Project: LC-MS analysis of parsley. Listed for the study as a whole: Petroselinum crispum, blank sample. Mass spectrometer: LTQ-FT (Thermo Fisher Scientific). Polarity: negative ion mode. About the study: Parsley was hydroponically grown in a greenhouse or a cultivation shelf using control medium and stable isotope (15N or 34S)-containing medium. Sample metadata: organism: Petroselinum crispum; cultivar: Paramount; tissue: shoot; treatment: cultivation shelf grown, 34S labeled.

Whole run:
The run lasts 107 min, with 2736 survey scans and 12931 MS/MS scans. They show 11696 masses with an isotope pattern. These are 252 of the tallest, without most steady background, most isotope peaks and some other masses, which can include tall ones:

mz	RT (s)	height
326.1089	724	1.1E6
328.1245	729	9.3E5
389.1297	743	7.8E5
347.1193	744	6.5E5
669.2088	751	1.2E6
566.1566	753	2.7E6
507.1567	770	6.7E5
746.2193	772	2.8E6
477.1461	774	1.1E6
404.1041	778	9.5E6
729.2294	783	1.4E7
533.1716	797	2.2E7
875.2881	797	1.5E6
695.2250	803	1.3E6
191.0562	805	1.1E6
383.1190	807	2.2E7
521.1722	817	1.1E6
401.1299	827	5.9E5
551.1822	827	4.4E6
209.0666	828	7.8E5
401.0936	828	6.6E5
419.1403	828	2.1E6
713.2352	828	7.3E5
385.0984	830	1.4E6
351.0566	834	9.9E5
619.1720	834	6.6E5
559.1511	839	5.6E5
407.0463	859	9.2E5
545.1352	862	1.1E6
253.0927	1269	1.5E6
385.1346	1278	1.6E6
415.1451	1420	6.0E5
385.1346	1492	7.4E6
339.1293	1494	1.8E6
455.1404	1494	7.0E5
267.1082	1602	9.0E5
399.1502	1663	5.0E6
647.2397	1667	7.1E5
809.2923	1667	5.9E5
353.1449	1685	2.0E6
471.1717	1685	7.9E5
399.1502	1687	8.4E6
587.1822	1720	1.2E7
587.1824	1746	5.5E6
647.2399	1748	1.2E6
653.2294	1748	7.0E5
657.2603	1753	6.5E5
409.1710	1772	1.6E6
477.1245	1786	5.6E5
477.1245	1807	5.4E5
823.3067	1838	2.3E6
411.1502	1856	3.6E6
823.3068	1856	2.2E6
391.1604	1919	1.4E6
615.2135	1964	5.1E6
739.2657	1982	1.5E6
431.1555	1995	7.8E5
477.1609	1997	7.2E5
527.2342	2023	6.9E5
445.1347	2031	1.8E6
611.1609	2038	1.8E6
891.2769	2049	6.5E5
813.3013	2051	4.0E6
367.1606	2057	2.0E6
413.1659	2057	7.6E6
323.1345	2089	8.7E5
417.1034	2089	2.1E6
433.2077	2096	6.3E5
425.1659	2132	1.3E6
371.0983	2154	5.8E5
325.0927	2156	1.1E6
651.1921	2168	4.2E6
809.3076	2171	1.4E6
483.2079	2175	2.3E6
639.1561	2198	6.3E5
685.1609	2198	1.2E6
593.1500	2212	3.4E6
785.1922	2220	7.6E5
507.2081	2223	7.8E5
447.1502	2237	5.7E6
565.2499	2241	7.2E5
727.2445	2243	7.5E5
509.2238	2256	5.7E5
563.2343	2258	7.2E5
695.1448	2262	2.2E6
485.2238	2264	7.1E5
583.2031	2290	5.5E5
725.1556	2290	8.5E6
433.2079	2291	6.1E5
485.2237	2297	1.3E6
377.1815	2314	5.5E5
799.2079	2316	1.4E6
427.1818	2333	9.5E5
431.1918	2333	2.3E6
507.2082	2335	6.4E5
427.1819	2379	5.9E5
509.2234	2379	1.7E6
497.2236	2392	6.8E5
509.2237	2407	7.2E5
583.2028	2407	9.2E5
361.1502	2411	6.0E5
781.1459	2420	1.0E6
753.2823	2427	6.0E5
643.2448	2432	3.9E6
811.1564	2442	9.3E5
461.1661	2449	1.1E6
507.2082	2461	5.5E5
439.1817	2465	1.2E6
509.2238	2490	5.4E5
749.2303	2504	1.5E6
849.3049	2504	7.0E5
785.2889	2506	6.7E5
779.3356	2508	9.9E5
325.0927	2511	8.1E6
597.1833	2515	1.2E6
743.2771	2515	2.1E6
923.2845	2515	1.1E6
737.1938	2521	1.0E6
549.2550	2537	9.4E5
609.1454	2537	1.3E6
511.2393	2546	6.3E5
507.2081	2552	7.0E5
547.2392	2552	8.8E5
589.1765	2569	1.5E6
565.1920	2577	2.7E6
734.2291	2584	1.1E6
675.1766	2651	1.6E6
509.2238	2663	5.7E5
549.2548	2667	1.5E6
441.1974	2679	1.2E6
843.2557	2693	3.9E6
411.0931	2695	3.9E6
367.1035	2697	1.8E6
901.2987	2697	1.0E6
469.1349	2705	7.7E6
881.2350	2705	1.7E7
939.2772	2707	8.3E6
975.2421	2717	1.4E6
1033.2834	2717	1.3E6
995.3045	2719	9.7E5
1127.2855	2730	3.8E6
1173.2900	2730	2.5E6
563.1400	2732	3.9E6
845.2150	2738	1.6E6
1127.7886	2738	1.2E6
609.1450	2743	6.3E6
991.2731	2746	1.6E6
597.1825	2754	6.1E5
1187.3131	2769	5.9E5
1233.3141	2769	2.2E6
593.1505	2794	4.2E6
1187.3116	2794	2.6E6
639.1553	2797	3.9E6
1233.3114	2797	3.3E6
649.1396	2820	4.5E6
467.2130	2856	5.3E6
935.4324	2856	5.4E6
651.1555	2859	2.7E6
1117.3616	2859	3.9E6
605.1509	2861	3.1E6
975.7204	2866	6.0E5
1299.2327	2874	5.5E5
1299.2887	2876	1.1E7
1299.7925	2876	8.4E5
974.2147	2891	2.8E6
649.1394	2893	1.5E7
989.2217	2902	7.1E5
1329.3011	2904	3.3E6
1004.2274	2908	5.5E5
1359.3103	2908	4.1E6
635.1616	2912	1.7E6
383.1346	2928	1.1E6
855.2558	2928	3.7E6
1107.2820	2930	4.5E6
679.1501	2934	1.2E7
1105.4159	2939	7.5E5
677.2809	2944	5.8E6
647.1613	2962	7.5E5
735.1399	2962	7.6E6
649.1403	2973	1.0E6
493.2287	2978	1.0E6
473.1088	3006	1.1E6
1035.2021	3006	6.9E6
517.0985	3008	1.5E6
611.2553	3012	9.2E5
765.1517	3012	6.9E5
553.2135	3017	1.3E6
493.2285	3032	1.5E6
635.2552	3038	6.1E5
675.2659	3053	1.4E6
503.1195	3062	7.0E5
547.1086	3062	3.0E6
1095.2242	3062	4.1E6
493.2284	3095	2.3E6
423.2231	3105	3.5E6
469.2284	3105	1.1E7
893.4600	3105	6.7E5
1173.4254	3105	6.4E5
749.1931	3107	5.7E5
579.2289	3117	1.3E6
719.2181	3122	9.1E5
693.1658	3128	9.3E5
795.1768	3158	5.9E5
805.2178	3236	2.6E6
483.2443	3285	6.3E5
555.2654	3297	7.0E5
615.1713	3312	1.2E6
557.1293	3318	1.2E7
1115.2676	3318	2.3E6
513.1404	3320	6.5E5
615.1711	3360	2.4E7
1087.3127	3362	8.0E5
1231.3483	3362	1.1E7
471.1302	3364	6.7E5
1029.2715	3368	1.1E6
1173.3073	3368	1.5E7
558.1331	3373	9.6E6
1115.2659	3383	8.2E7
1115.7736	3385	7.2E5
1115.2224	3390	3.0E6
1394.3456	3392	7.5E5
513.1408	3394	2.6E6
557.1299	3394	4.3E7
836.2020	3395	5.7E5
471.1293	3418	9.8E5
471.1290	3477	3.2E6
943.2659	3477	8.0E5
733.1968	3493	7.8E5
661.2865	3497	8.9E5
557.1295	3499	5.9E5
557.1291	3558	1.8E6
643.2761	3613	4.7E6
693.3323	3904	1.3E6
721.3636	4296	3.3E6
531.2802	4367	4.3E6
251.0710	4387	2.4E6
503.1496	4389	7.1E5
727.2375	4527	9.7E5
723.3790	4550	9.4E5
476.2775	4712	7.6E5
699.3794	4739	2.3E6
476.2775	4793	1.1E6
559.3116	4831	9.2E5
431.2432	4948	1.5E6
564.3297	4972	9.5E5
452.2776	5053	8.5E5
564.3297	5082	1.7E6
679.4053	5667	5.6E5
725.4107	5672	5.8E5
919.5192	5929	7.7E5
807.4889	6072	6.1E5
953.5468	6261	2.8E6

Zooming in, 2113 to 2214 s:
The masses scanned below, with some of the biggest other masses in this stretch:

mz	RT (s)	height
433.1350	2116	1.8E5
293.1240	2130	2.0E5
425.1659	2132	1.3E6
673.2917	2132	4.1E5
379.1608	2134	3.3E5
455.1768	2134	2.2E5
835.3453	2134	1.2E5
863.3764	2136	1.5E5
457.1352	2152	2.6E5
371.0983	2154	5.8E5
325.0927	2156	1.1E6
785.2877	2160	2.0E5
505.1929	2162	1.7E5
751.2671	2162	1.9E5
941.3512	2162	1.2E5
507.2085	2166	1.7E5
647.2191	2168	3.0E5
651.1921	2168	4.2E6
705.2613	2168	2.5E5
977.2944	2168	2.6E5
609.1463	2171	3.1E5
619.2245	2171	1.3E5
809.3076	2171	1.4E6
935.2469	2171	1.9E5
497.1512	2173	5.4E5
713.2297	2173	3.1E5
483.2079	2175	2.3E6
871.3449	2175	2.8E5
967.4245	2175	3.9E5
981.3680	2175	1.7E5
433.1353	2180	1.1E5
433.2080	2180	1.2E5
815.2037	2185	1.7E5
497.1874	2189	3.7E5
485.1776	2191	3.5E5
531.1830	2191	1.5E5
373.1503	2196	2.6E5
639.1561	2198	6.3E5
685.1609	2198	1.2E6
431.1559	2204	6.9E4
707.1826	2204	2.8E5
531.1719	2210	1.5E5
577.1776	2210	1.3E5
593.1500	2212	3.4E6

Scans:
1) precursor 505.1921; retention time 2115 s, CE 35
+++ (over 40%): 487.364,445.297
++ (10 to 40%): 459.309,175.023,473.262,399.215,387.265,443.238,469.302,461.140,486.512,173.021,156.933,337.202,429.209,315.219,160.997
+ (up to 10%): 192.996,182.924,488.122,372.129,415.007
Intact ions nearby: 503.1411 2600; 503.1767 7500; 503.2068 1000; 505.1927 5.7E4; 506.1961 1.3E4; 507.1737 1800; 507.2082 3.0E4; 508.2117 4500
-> Best ion formula, uncertain: C22H33O13-. Much of the strong signal is not assigned to this ion.

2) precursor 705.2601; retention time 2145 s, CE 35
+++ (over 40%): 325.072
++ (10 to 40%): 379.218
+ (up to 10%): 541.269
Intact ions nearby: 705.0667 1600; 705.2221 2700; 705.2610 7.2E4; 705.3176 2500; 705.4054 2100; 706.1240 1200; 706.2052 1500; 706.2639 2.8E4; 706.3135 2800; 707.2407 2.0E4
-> Candidate ion formulas, none certain: C38H44BrF2N4O2- 0.84. If right, neutral C38H45BrF2N4O2, [M-H]-.

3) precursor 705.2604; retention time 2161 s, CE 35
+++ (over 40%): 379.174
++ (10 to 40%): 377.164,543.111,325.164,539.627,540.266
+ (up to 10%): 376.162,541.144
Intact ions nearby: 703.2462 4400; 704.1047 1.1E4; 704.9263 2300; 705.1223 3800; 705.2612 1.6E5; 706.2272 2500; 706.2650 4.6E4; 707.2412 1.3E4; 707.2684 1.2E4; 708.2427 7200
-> Candidate ion formulas, none certain: C35H40F3N2O10- 0.81. If right, neutral C35H41F3N2O10, [M-H]-. Assuming C35H40F3N2O10-: peaks explained: 543.111 C27H21F2O10-, 377.164 C14H27F2O9-, 325.164 C15H24F3O4-.

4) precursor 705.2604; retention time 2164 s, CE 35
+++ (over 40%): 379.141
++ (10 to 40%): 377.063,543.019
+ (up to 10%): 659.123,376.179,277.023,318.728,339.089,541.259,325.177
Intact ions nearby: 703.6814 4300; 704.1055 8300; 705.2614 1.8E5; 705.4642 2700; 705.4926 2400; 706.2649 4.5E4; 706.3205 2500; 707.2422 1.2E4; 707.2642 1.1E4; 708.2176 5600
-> Candidate ion formulas, none certain: C25H46N4O17P- 0.69. If right, neutral C25H47N4O17P, [M-H]-. Assuming C25H46N4O17P-: fragment formulas: 376.179 C19H27N3O3P-, 325.177 C16H25N2O5-, 277.023 C8H10N2O7P-.

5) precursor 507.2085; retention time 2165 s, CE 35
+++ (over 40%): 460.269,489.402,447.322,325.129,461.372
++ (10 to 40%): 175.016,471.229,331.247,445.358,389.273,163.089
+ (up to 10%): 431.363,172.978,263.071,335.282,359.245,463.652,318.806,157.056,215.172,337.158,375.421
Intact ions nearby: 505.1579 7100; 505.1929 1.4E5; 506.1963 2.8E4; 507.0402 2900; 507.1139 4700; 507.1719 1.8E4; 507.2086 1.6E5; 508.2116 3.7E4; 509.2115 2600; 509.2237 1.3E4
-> Best ion formula, uncertain: C22H35O13-. Much of the strong signal is not assigned to this ion.

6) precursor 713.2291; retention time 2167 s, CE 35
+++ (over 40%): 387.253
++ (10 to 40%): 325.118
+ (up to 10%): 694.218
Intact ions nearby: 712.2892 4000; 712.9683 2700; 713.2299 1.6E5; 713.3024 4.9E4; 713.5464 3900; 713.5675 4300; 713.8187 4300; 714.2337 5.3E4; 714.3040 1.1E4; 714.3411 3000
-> Candidate ion formulas, none certain: C26H42N4O17P- 0.13.

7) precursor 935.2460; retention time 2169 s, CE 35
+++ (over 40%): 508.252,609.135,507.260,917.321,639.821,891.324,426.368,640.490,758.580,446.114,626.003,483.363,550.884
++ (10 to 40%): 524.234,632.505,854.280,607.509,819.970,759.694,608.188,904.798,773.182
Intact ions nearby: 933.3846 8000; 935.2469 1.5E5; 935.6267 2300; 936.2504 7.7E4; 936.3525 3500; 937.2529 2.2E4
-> Best ion formula, uncertain: C42H47O24-. Much of the strong signal is not assigned to this ion.

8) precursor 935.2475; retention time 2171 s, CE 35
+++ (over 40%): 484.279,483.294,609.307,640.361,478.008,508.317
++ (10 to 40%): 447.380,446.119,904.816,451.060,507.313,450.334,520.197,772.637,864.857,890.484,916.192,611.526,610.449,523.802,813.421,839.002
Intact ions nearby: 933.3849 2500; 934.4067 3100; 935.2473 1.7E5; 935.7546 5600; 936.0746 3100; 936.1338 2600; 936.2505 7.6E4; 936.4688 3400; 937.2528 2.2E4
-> Best ion formula, uncertain: C42H47O24-.

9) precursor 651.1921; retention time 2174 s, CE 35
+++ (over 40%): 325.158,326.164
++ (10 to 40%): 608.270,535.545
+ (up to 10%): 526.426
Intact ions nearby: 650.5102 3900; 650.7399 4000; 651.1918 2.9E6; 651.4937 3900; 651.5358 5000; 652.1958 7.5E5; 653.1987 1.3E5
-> Best ion formula, uncertain: C30H35O16-. A better scan would help confirm this.

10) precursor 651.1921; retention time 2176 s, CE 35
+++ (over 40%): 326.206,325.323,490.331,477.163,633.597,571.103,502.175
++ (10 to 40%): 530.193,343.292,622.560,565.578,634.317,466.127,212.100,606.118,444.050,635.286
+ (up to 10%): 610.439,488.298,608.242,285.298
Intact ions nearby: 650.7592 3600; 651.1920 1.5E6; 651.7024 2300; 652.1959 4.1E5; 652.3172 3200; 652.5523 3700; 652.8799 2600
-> Best ion formula, uncertain: C30H35O16-. A better scan would help confirm this. Much of the strong signal is not assigned to this ion.

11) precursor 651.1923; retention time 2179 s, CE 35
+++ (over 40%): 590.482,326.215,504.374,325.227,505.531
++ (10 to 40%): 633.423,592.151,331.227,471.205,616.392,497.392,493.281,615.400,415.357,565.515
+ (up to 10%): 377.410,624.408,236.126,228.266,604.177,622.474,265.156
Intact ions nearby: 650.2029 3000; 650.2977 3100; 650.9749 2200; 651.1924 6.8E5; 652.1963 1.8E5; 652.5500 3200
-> Best ion formula, uncertain: C30H35O16-. A better scan would help confirm this. Much of the strong signal is not assigned to this ion.

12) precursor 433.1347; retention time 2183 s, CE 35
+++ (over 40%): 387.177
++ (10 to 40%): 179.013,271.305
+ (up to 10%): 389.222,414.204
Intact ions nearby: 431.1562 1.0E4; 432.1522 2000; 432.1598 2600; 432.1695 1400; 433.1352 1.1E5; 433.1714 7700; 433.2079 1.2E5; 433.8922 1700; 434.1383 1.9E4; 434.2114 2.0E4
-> Best ion formula, uncertain: C18H25O12-. Much of the strong signal is not assigned to this ion. The spectrum may be mixed.

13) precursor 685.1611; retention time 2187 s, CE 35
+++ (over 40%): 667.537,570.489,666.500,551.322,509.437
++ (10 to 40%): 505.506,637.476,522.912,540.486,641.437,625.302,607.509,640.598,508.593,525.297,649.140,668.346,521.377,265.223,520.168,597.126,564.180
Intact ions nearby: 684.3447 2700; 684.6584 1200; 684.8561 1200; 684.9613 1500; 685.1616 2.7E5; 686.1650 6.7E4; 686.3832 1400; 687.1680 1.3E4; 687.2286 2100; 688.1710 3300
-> Best ion formula, uncertain: C29H33O19-. Much of the strong signal is not assigned to this ion.

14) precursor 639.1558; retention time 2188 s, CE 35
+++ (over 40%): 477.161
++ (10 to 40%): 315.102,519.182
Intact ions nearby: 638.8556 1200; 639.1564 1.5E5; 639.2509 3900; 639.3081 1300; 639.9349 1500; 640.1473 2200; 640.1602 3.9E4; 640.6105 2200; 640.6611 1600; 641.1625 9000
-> Best ion formula, uncertain: C28H31O17-.

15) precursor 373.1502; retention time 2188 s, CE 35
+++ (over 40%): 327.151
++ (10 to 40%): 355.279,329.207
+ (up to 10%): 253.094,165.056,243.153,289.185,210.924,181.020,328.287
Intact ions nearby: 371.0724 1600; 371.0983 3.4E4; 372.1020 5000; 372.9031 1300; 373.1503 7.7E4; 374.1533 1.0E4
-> Best ion formula, uncertain: C17H25O9-. Much of the strong signal is not assigned to this ion.

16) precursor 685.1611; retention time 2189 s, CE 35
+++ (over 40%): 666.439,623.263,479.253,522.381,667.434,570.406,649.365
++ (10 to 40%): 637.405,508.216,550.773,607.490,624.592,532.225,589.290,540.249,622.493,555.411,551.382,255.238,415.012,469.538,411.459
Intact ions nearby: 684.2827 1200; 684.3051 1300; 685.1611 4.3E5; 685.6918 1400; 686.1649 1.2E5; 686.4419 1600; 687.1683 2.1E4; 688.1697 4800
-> Best ion formula, uncertain: C29H33O19-. Much of the strong signal is not assigned to this ion.

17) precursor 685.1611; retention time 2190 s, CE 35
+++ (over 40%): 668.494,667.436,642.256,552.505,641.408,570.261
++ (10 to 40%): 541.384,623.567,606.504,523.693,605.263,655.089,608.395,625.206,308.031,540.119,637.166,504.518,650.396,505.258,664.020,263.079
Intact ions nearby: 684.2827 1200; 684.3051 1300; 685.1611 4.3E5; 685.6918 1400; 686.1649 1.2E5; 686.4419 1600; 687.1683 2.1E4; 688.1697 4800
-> Best ion formula, uncertain: C29H33O19-. Much of the strong signal is not assigned to this ion.

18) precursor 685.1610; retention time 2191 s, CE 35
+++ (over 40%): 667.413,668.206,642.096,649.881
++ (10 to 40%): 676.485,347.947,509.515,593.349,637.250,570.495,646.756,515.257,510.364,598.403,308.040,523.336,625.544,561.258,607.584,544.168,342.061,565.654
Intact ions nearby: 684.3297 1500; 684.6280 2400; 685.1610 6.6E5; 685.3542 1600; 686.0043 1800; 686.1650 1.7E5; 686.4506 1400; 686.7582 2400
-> Best ion formula, uncertain: C29H33O19-. Much of the strong signal is not assigned to this ion.

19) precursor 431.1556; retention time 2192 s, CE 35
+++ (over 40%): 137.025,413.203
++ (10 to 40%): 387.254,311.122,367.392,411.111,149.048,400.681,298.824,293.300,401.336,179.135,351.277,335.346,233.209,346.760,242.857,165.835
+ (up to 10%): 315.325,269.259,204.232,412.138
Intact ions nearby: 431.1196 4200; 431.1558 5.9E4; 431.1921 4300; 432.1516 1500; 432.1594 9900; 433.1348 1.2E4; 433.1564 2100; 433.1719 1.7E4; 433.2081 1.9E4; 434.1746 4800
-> Best ion formula, uncertain: C19H27O11-. Much of the strong signal is not assigned to this ion.

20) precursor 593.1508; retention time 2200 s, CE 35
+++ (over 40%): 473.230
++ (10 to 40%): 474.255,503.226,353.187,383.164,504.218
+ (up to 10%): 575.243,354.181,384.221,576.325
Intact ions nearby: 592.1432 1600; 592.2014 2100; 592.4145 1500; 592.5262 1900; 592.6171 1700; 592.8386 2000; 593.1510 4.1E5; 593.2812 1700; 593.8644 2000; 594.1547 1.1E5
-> Best ion formula, uncertain: C27H29O15-. A better scan would help confirm this. Much of the strong signal is not assigned to this ion.

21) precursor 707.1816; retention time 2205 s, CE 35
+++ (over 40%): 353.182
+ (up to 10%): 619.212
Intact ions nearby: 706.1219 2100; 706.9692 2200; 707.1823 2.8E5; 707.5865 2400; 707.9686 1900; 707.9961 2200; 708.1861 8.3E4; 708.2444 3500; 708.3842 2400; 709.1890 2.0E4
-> Unassigned.

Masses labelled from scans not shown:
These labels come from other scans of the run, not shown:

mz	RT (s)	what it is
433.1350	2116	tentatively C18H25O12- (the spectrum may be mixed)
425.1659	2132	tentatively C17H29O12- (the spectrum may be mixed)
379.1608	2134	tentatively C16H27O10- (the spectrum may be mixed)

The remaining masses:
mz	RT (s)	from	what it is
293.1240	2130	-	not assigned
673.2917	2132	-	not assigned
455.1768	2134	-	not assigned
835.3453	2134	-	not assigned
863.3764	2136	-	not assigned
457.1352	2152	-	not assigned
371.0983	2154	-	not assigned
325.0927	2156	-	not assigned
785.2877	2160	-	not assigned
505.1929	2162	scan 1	tentatively C22H33O13- (the spectrum may be mixed)
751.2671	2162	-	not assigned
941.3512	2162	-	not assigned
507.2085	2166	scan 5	tentatively C22H35O13- (the spectrum may be mixed)
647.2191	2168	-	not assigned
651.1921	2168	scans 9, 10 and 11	tentatively C30H35O16-
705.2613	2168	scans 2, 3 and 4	not assigned
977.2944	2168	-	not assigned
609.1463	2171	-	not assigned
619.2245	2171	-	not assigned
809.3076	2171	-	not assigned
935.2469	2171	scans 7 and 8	tentatively C42H47O24- (the spectrum may be mixed)
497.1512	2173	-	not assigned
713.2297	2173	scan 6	not assigned
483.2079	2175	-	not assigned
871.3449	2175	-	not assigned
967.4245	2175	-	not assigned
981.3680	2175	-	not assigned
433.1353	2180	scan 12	tentatively C18H25O12- (the spectrum may be mixed)
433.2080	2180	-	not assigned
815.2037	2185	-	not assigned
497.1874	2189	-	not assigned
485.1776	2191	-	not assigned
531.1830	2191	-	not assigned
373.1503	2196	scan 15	tentatively C17H25O9- (the spectrum may be mixed)
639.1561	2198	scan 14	tentatively C28H31O17-
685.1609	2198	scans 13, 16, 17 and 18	tentatively C29H33O19- (the spectrum may be mixed)
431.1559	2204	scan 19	tentatively C19H27O11- (the spectrum may be mixed)
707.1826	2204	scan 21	not assigned
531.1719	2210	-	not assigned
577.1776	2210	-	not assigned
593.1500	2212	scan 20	tentatively C27H29O15- (the spectrum may be mixed)